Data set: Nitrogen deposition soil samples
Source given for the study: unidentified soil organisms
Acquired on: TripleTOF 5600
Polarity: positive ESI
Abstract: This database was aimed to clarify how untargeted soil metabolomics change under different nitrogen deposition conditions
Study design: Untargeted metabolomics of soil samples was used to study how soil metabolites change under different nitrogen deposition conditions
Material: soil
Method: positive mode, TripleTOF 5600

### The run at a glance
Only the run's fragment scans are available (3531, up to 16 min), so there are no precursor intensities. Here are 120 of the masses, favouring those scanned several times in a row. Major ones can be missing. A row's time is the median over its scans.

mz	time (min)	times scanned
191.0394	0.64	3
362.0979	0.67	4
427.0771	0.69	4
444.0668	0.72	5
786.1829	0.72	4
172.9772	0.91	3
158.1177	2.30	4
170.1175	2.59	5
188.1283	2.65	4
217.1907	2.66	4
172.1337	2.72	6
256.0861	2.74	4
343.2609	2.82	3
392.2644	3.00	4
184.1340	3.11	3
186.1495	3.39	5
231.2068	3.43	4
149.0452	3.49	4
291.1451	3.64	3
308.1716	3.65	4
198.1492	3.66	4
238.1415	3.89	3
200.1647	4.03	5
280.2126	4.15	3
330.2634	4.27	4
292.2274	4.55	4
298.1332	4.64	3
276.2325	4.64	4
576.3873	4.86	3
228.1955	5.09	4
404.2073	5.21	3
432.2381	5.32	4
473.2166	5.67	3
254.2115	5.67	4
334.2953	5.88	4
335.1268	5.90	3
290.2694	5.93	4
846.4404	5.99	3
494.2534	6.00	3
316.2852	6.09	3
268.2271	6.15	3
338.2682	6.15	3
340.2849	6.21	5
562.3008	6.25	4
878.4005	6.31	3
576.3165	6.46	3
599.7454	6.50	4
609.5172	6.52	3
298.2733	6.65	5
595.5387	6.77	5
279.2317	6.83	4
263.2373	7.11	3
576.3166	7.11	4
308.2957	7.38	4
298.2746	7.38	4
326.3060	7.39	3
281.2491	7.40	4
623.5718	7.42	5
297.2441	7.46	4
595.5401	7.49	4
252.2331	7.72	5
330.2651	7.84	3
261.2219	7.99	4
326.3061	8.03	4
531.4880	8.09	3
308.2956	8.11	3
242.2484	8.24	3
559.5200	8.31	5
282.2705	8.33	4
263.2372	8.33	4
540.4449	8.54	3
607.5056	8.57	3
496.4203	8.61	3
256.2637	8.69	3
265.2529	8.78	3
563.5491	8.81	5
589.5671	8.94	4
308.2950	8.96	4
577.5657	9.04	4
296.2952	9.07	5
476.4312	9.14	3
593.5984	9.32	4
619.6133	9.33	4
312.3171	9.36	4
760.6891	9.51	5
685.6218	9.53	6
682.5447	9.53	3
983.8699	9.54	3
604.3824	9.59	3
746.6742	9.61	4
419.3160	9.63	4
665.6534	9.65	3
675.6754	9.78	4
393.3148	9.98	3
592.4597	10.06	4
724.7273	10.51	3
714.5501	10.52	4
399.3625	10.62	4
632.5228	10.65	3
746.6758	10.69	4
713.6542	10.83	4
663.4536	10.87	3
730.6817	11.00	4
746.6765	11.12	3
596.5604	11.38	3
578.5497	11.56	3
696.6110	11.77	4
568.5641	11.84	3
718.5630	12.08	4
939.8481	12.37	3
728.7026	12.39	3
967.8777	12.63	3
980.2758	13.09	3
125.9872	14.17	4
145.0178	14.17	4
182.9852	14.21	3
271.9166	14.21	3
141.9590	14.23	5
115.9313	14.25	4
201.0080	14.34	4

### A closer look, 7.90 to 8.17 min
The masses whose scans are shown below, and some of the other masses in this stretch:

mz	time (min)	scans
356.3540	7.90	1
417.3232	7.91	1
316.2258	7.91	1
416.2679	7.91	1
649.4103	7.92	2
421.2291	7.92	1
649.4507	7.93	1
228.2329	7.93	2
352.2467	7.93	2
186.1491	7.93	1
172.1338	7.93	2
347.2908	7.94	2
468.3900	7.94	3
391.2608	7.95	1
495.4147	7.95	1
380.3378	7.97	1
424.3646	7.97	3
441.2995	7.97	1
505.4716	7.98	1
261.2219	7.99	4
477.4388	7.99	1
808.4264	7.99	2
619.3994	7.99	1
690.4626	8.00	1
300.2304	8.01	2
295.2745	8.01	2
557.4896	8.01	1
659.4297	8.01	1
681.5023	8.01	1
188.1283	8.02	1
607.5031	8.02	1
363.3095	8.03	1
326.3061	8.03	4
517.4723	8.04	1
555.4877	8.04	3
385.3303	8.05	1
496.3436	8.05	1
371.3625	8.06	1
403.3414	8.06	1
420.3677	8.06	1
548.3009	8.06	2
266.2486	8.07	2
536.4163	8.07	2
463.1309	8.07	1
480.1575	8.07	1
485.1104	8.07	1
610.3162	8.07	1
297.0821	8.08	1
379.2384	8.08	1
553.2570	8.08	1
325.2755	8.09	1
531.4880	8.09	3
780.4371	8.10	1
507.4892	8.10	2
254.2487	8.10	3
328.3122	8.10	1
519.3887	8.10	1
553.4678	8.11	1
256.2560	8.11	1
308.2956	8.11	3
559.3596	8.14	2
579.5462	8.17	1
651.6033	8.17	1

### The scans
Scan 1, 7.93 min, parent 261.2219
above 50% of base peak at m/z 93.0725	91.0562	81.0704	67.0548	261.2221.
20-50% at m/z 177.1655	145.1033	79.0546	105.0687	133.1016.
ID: The ion is C18H29O+. This scan alone may not settle the call.
Fragment ions: 67.0548 C5H7+; 79.0546 C6H7+; 81.0704 C6H9+; 133.1016 C10H13+; 177.1655 C13H21+ (loss of C5H8O); 261.2221 C18H29O+ precursor

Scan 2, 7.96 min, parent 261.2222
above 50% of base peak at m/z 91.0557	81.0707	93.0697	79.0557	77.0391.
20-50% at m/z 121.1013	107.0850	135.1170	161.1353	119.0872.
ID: The ion is C18H29O+.
Fragment ions: 77.0391 C6H5+; 81.0707 C6H9+; 91.0557 C7H7+; 93.0697 C7H9+; 107.0850 C8H11+; 121.1013 C9H13+; 135.1170 C10H15+

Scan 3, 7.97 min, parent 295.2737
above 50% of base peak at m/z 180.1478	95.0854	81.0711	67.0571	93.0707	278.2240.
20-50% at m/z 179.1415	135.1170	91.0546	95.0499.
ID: Low-mass fragments fit 135.1170 C10H15+, 95.0854 C7H11+, 93.0707 C7H9+, 91.0546 C7H7+, 81.0711 C6H9+. Possible markers: 91.0546 (benzyl or tropylium).

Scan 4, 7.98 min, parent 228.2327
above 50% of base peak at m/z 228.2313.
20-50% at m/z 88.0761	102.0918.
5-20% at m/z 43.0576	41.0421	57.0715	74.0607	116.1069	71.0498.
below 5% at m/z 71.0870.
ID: Likely Tetradecanamide, CCCCCCCCCCCCCC(N)=O or a close isomer (C14H29NO, [M+H]+). Class: Fatty Acyls.
Fragment ions: 71.0498 C4H7O+; 71.0870 C5H11+; 74.0607 C3H8NO+; 88.0761 C4H10NO+; 102.0918 C5H12NO+; 116.1069 C6H14NO+; 228.2313 C14H30NO+ precursor

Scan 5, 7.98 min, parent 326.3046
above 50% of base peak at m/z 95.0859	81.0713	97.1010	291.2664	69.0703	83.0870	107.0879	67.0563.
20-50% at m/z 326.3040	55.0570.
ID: The ion is C20H40NO2+.

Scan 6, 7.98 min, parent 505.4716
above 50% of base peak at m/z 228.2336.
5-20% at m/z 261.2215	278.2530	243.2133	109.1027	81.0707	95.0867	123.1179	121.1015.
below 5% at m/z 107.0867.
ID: Tentative composition C32H61N2O2+.
Fragment ions: 81.0707 C6H9+; 95.0867 C7H11+; 107.0867 C8H11+; 109.1027 C8H13+; 121.1015 C9H13+; 123.1179 C9H15+; 228.2336 C14H30NO+; 243.2133 C18H27+; 261.2215 C18H29O+
Possible structures for C32H57NO2 [M+NH4]+ (probability): CCC=CCC=CCC=CCCCCCCCC(=O)NC(=O)CCCCCCCCCCCCC (in silico) 20%; something else 80%

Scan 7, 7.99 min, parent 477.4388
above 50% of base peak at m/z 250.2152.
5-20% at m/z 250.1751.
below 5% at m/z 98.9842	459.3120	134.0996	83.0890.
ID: Appears at about the same time as scan 4, and the two masses fit one molecule, C14H29NO, as [M+H]+ there and [2M+Na]+ here. Likely Tetradecanamide, CCCCCCCCCCCCCC(N)=O or a close isomer (C14H29NO, [2M+Na]+). Another ion of the same compound would help confirm this.

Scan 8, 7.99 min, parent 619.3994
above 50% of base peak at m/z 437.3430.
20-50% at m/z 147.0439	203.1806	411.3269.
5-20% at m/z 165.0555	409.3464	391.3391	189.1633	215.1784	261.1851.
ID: [M+H]+ of C39H54O6; a weak lead is 3-O-cis-Coumaroylmaslinic acid, CC1(C)CCC2(C(=O)O)CCC3(C)C(=CCC4C5(C)CC(O)C(OC(=O)C=Cc6ccc(O)cc6)C(C)(C)C5CCC43C)C2C1 or something close to it.
Fragment ions: 147.0439 C9H7O2+; 165.0555 C9H9O3+; 189.1633 C14H21+; 203.1806 C15H23+; 215.1784 C16H23+; 261.1851 C17H25O2+; 391.3391 C29H43+; 409.3464 C29H45O+; 411.3269 C28H43O2+; 437.3430 C30H45O2+
Possible structures for C39H54O6 [M+H]+ (probability): 3-O-cis-Coumaroylmaslinic acid, CC1(C)CCC2(C(=O)O)CCC3(C)C(=CCC4C5(C)CC(O)C(OC(=O)C=Cc6ccc(O)cc6)C(C)(C)C5CCC43C)C2C1 17%; CC1CCC2(C(=O)O)CCC3(C)C(=CCC4C5(C)CC(O)C(OC(=O)C=Cc6ccc(O)cc6)C(C)(C)C5CCC43C)C2C1C 9%; something else 74%

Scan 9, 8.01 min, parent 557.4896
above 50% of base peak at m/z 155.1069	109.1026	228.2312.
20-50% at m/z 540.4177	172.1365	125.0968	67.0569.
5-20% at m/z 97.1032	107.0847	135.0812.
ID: Tentative composition C32H65N2O5+.
Fragment ions: 107.0847 C8H11+; 109.1026 C8H13+; 125.0968 C8H13O+; 135.0812 C9H11O+; 155.1069 C9H15O2+; 228.2312 C14H30NO+

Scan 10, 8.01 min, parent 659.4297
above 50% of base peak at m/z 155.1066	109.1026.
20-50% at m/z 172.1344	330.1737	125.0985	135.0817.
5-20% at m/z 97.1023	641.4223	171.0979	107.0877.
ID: Likely Fucoxanthin, CC(=O)OC1CC(C)(C)C(=C=CC(C)=CC=CC(C)=CC=CC=C(C)C=CC=C(C)C(=O)CC23OC2(C)CC(O)CC3(C)C)C(C)(O)C1 or a close isomer (C42H58O6, [M+H]+). This scan alone may not settle the call.
Fragment ions: 97.1023 C7H13+; 109.1026 C8H13+; 135.0817 C9H11O+; 155.1066 C9H15O2+; 641.4223 C42H57O5+ (loss of H2O)
Possible structures for C42H58O6 [M+H]+ (probability): Fucoxanthin, CC(=O)OC1CC(C)(C)C(=C=CC(C)=CC=CC(C)=CC=CC=C(C)C=CC=C(C)C(=O)CC23OC2(C)CC(O)CC3(C)C)C(C)(O)C1 27%; CC(=O)OC1CC(O)C(=C=C(C)C(C)=CC=CC(C)=CC=CC=C(C)C=CC=C(C)C(=O)CC23OC2(C)CC(O)CC3(C)C)C(C)(C)C1 16%; something else 57%

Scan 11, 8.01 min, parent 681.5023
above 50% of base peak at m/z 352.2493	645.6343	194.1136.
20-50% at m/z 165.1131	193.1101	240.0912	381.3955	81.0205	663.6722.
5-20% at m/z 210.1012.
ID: Ion C36H70N2NaO8+, likely [2M+Na]+ of C18H35NO4; structure open. Another ion of the same compound would help confirm this.
Fragment ions: 81.0205 C4H3NO+•; 165.1131 C7H17O4+; 193.1101 C11H15NO2+•

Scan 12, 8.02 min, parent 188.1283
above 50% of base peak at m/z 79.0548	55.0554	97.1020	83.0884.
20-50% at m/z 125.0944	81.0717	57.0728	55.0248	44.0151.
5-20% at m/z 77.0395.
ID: The ion is C9H18NO3+. This scan alone may not settle the call.
Fragment ions: 55.0554 C4H7+; 77.0395 C6H5+; 79.0548 C6H7+; 97.1020 C7H13+ (loss of C2H5NO3)

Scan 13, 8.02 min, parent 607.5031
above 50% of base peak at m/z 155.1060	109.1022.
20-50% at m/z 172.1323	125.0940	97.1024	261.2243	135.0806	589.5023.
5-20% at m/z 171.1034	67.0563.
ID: Low-mass fragments fit 109.1022 C8H13+, 97.1024 C7H13+.

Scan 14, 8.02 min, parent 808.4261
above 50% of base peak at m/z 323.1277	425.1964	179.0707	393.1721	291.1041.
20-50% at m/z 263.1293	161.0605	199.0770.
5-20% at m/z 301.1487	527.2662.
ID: Ion C45H62NO12+, likely [M+NH4]+ of C45H58O12; structure open.
Fragment ions: 161.0605 C10H9O2+; 179.0707 C10H11O3+; 199.0770 C13H11O2+; 263.1293 C15H19O4+; 291.1041 C19H15O3+; 301.1487 C11H25O9+; 323.1277 C20H19O4+; 393.1721 C24H25O5+; 425.1964 C25H29O6+; 527.2662 C30H39O8+
Possible structures for C45H58O12 [M+NH4]+ (probability): COc1cc(C(Oc2ccc(C=CCOC(=O)CC(C)C)cc2OC)C(COC(=O)CC(C)C)Oc2ccc(C=CCOC(=O)CC(C)C)cc2OC)ccc1O (in silico) 19%; something else 81%

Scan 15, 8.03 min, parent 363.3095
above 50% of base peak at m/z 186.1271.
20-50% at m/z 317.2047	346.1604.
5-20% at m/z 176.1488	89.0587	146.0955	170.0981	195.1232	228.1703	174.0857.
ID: Low-mass fragments fit 89.0587 C4H9O2+.

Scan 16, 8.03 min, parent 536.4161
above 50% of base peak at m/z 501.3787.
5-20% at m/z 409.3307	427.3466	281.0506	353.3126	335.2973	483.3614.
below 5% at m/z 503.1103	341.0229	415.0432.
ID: Tentative composition C28H58NO8+. Another ion of the same compound would help confirm this.
Fragment ions: 409.3307 C25H45O4+; 501.3787 C28H53O7+ (loss of H2O + NH3)

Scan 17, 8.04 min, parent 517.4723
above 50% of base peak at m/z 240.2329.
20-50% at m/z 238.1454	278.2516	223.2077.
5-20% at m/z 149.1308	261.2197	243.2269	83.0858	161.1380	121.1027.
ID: Ranked ion formulas (unconfirmed): C33H61N2O2+, score 0.49. Low-mass fragments fit 121.1027 C9H13+, 83.0858 C6H11+.

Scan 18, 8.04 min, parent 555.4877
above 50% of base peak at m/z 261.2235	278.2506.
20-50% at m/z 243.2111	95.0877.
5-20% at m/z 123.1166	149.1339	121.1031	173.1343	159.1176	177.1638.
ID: Tentative composition C36H63N2O2+.
Fragment ions: 123.1166 C9H15+; 149.1339 C11H17+; 159.1176 C12H15+; 177.1638 C13H21+; 243.2111 C18H27+; 261.2235 C18H29O+; 278.2506 C18H32NO+

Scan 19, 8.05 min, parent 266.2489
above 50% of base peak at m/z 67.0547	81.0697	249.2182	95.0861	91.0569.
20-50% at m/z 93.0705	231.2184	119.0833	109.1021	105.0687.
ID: The ion is C17H32NO+.
Fragment ions: 67.0547 C5H7+; 81.0697 C6H9+; 93.0705 C7H9+; 95.0861 C7H11+; 109.1021 C8H13+

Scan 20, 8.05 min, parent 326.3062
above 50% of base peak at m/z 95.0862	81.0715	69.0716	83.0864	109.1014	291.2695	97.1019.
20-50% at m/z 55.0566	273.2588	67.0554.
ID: The ion is C20H40NO2+.
Fragment ions: 67.0554 C5H7+; 83.0864 C6H11+; 95.0862 C7H11+; 97.1019 C7H13+; 109.1014 C8H13+; 273.2588 C20H33+ (loss of 2 H2O + NH3); 291.2695 C20H35O+ (loss of H2O + NH3)

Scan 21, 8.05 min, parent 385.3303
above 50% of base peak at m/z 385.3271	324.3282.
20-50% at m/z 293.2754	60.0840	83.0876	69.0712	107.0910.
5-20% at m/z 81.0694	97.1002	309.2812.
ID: Low-mass fragments fit 97.1002 C7H13+, 69.0712 C5H9+.

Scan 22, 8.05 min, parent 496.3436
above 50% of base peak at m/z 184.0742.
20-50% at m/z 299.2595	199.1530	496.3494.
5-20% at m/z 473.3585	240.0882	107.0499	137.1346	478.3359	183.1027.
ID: Tentative composition C24H51NO7P+.
Fragment ions: 107.0499 C7H7O+; 183.1027 C10H15O3+; 184.0742 C5H15NO4P+; 299.2595 C18H35O3+

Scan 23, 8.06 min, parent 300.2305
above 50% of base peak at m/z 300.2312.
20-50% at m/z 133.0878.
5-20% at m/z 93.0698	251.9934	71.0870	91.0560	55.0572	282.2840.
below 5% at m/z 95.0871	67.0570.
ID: The ion is C18H31NNaO+. Another ion of the same compound would help confirm this.

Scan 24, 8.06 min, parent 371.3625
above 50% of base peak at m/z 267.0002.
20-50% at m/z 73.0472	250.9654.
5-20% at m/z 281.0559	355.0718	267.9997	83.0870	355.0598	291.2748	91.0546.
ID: Low-mass fragments fit 91.0546 C7H7+, 83.0870 C6H11+.

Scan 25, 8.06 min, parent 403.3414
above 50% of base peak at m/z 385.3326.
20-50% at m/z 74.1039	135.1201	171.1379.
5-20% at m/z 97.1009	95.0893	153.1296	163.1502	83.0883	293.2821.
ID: Tentative composition C23H47O5+. This scan alone may not settle the call.

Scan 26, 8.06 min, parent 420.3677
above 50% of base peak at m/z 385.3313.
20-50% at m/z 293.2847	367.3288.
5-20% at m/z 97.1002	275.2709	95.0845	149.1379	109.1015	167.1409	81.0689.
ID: Tentative composition C23H50NO5+. Another ion of the same compound would help confirm this.
Fragment ions: 81.0689 C6H9+; 95.0845 C7H11+; 97.1002 C7H13+; 109.1015 C8H13+; 293.2847 C20H37O+; 385.3313 C23H45O4+ (loss of H2O + NH3)

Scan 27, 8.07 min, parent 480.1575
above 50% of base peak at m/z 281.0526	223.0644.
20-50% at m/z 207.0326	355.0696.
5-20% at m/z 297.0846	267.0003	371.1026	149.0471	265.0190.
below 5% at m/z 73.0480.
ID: Not annotated.

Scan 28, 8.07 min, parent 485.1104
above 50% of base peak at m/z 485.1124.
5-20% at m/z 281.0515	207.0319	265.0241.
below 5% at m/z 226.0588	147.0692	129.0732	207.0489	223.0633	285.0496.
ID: Likely siloxane background ion.

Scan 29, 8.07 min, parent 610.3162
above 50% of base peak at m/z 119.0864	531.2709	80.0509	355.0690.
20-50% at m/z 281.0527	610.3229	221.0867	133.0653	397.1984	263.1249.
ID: Low-mass fragments fit 119.0864 C9H11+, 80.0509 C5H6N+.

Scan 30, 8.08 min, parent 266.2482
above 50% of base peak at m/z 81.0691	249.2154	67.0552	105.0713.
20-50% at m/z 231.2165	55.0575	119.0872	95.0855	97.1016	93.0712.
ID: Tentative composition C17H32NO+. This scan alone may not settle the call.
Fragment ions: 67.0552 C5H7+; 81.0691 C6H9+; 93.0712 C7H9+; 95.0855 C7H11+; 97.1016 C7H13+; 105.0713 C8H9+

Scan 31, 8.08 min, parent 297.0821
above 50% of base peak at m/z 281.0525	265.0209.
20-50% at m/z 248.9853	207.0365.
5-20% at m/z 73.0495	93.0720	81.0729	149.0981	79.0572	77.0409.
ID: Likely siloxane background ion.

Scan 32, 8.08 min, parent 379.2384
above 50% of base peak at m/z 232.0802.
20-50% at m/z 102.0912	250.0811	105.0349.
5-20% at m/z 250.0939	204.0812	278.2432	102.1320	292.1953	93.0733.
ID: The ion is C24H31N2O2+. Some main peaks are unassigned, so the spectrum may be mixed.

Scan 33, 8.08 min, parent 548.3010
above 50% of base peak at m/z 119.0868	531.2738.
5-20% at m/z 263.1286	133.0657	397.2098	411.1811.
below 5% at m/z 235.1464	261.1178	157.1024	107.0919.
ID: Ion C33H42NO6+, likely [M+NH4]+ of C33H38O6; structure open.
Fragment ions: 119.0868 C9H11+; 133.0657 C9H9O+; 157.1024 C12H13+; 263.1286 C15H19O4+; 411.1811 C24H27O6+; 531.2738 C33H39O6+ (loss of NH3)

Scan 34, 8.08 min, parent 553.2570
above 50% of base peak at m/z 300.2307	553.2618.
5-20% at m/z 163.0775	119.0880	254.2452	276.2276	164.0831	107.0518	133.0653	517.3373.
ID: Elutes with scan 33, and the two masses fit one molecule, C33H38O6, as [M+NH4]+ there and [M+Na]+ here. That would make the ion C33H38NaO6+.

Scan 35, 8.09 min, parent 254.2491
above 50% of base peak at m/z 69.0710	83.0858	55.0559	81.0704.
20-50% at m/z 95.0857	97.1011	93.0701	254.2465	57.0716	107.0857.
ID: The ion is C16H32NO+.
Fragment ions: 69.0710 C5H9+; 81.0704 C6H9+; 83.0858 C6H11+; 93.0701 C7H9+; 95.0857 C7H11+; 97.1011 C7H13+; 107.0857 C8H11+; 254.2465 C16H32NO+ precursor

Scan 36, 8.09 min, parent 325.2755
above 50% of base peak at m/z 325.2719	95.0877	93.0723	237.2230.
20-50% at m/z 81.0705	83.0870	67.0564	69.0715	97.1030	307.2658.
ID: Tentative composition C20H37O3+. This scan alone may not settle the call. Some main peaks are unassigned, so the spectrum may be mixed.

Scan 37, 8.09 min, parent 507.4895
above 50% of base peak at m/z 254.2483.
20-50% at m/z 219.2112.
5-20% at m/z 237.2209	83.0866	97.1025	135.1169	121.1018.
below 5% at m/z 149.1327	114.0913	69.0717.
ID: The ion is C32H63N2O2+.
Fragment ions: 83.0866 C6H11+; 97.1025 C7H13+; 114.0913 C6H12NO+; 121.1018 C9H13+; 135.1169 C10H15+; 149.1327 C11H17+; 219.2112 C16H27+; 237.2209 C16H29O+; 254.2483 C16H32NO+

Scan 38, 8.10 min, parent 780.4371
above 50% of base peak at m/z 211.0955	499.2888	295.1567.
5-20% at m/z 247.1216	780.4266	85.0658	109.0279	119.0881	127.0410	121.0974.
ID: The ion is C37H66NO16+.
Fragment ions: 85.0658 C5H9O+; 109.0279 C6H5O2+; 211.0955 C11H15O4+; 247.1216 C14H17NO3+•; 499.2888 C26H43O9+

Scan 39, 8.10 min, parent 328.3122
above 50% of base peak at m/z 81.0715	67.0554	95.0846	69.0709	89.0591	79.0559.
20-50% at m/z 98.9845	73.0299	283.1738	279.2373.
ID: Tentative composition C20H40NO2+. What was isolated is the M+2 isotope of that ion.

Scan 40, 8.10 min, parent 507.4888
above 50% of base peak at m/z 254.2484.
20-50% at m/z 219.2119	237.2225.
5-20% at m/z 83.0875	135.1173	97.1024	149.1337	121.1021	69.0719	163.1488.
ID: The ion is C32H63N2O2+.
Fragment ions: 97.1024 C7H13+; 121.1021 C9H13+; 135.1173 C10H15+; 149.1337 C11H17+; 163.1488 C12H19+; 219.2119 C16H27+; 237.2225 C16H29O+; 254.2484 C16H32NO+

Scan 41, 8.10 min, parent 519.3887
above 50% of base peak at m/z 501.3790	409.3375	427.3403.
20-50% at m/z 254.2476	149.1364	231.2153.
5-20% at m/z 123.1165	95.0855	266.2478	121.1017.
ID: Ion C28H55O8+, likely [M+H]+ of C28H54O8; structure open. Class: Glycerolipids.
Fragment ions: 95.0855 C7H11+; 121.1017 C9H13+; 123.1165 C9H15+; 427.3403 C25H47O5+ (loss of C3H8O3); 501.3790 C28H53O7+ (loss of H2O)
Possible structures for C28H54O8 [M+H]+ (probability): O=C(CCCCCCCCCCCCCCCCCCCCC(=O)OCC(O)CO)OCC(O)CO (in silico) 10%; CC(C)CCCCCCCCCCCCCCCC(CC(=O)OCC(O)CO)C(=O)OCC(O)CO 3%; something else 87%

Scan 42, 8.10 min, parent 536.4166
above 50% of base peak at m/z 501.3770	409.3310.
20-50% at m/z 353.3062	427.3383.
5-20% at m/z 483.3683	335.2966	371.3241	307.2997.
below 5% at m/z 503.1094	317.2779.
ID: Ion C28H58NO8+, likely [M+NH4]+ of C28H54O8; structure open. Class: Glycerolipids.
Fragment ions: 409.3310 C25H45O4+; 483.3683 C28H51O6+ (loss of 2 H2O + NH3); 501.3770 C28H53O7+ (loss of H2O + NH3)
Possible structures for C28H54O8 [M+NH4]+ (probability): O=C(CCCCCCCCCCCCCCCCCCCCC(=O)OCC(O)CO)OCC(O)CO (in silico) 15%; O=C(CCCCCCCCCCCCCCCCCCCCC(=O)OC(CO)CO)OC(CO)CO (in silico) 5%; CC(C)CCCCCCCCCCCCCCCC(CC(=O)OCC(O)CO)C(=O)OCC(O)CO 5%; something else 75%

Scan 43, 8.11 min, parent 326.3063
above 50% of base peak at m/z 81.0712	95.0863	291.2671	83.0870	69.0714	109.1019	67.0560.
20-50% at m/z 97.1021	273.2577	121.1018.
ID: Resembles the [M+H]+ spectrum of FA 20:2 (m/z 309.2788); the precursor differs by +H3N. That gives C20H40NO2+. Probably ammonia added, most simply the ammonium adduct of the same compound; the site is not known. The scaffold is a hypothesis.
Fragment ions: 81.0712 C6H9+; 83.0870 C6H11+; 95.0863 C7H11+; 97.1021 C7H13+; 109.1019 C8H13+; 121.1018 C9H13+; 273.2577 C20H33+ (loss of 2 H2O + NH3); 291.2671 C20H35O+ (loss of H2O + NH3)

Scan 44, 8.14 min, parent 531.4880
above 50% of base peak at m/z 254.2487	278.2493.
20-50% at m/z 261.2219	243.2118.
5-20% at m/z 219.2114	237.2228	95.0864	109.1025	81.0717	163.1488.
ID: Ranked ion formulas (unconfirmed): C34H63N2O2+, score 0.44. Low-mass fragments fit 163.1488 C12H19+, 109.1025 C8H13+, 95.0864 C7H11+.

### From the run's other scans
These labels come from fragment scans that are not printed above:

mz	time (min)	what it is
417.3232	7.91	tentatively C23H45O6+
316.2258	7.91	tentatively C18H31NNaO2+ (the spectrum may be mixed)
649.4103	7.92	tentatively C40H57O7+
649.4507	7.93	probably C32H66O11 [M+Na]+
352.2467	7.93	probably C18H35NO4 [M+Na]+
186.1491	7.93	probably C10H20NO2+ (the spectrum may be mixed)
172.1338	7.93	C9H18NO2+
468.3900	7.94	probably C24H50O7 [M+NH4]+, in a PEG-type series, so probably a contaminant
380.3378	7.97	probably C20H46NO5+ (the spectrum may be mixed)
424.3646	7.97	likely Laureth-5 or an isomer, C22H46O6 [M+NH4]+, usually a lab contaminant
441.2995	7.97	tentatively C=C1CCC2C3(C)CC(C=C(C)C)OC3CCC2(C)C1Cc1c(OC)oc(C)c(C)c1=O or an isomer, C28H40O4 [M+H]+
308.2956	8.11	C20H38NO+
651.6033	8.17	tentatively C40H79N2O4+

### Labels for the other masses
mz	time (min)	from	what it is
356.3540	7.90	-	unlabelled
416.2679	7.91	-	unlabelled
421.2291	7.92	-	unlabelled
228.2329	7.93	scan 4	likely Tetradecanamide or an isomer, C14H29NO [M+H]+, usually a lab contaminant
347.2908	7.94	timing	probably [M+NH4]+ of the molecule that gives 352.2467 (C18H35NO4)
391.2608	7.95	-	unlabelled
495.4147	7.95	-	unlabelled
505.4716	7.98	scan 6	tentatively C32H61N2O2+
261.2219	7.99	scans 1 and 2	probably C18H29O+
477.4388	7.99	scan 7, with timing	probably [2M+Na]+ of the molecule that gives 228.2329 (likely Tetradecanamide or an isomer), usually a lab contaminant
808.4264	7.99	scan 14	probably C45H58O12 [M+NH4]+
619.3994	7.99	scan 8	tentatively 3-O-cis-Coumaroylmaslinic acid or an isomer, C39H54O6 [M+H]+
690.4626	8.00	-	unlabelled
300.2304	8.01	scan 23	probably C18H31NNaO+
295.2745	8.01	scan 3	unlabelled
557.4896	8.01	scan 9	tentatively C32H65N2O5+
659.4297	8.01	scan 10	likely Fucoxanthin or an isomer, C42H58O6 [M+H]+
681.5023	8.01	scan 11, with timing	probably [2M+Na]+ of the molecule that gives 352.2467 (C18H35NO4)
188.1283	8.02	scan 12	probably C9H18NO3+
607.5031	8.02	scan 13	unlabelled
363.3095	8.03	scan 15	unlabelled
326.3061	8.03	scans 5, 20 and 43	probably C20H40NO2+
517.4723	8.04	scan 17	unlabelled
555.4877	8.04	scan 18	tentatively C36H63N2O2+
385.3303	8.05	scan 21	unlabelled
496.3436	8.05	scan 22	tentatively C24H51NO7P+
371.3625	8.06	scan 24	unlabelled
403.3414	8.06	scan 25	tentatively C23H47O5+
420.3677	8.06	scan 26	tentatively C23H50NO5+
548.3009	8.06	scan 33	probably C33H38O6 [M+NH4]+
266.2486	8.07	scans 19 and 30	C17H32NO+
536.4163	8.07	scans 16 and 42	probably C28H54O8 [M+NH4]+
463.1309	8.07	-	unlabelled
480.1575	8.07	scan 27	unlabelled
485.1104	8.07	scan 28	probably a siloxane background ion
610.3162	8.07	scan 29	unlabelled
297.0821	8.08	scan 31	probably a siloxane background ion
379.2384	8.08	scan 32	probably C24H31N2O2+ (the spectrum may be mixed)
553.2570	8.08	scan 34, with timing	probably [M+Na]+ of the molecule that gives 548.3009 (C33H38O6)
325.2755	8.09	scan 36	tentatively C20H37O3+ (the spectrum may be mixed)
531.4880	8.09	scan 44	unlabelled
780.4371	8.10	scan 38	C37H66NO16+
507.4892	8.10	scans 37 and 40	C32H63N2O2+
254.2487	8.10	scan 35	C16H32NO+
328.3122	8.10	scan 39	perhaps an isotope peak of C20H40NO2+
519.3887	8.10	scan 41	probably C28H54O8 [M+H]+
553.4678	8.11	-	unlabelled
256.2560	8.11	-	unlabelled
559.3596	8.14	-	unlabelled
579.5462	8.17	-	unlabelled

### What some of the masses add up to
- At 7.93 min, 2 masses probably come from one molecule, likely Tetradecanamide or an isomer (C14H29NO), usually a lab contaminant: 228.2329 [M+H]+ and 477.4388 [2M+Na]+.
- At 7.93 min, 3 masses probably come from one molecule, C18H35NO4: 352.2467 [M+Na]+, 347.2908 [M+NH4]+ and 681.5023 [2M+Na]+.
- At 8.06 min, 2 masses probably come from one molecule, C33H38O6: 548.3009 [M+NH4]+ and 553.2570 [M+Na]+.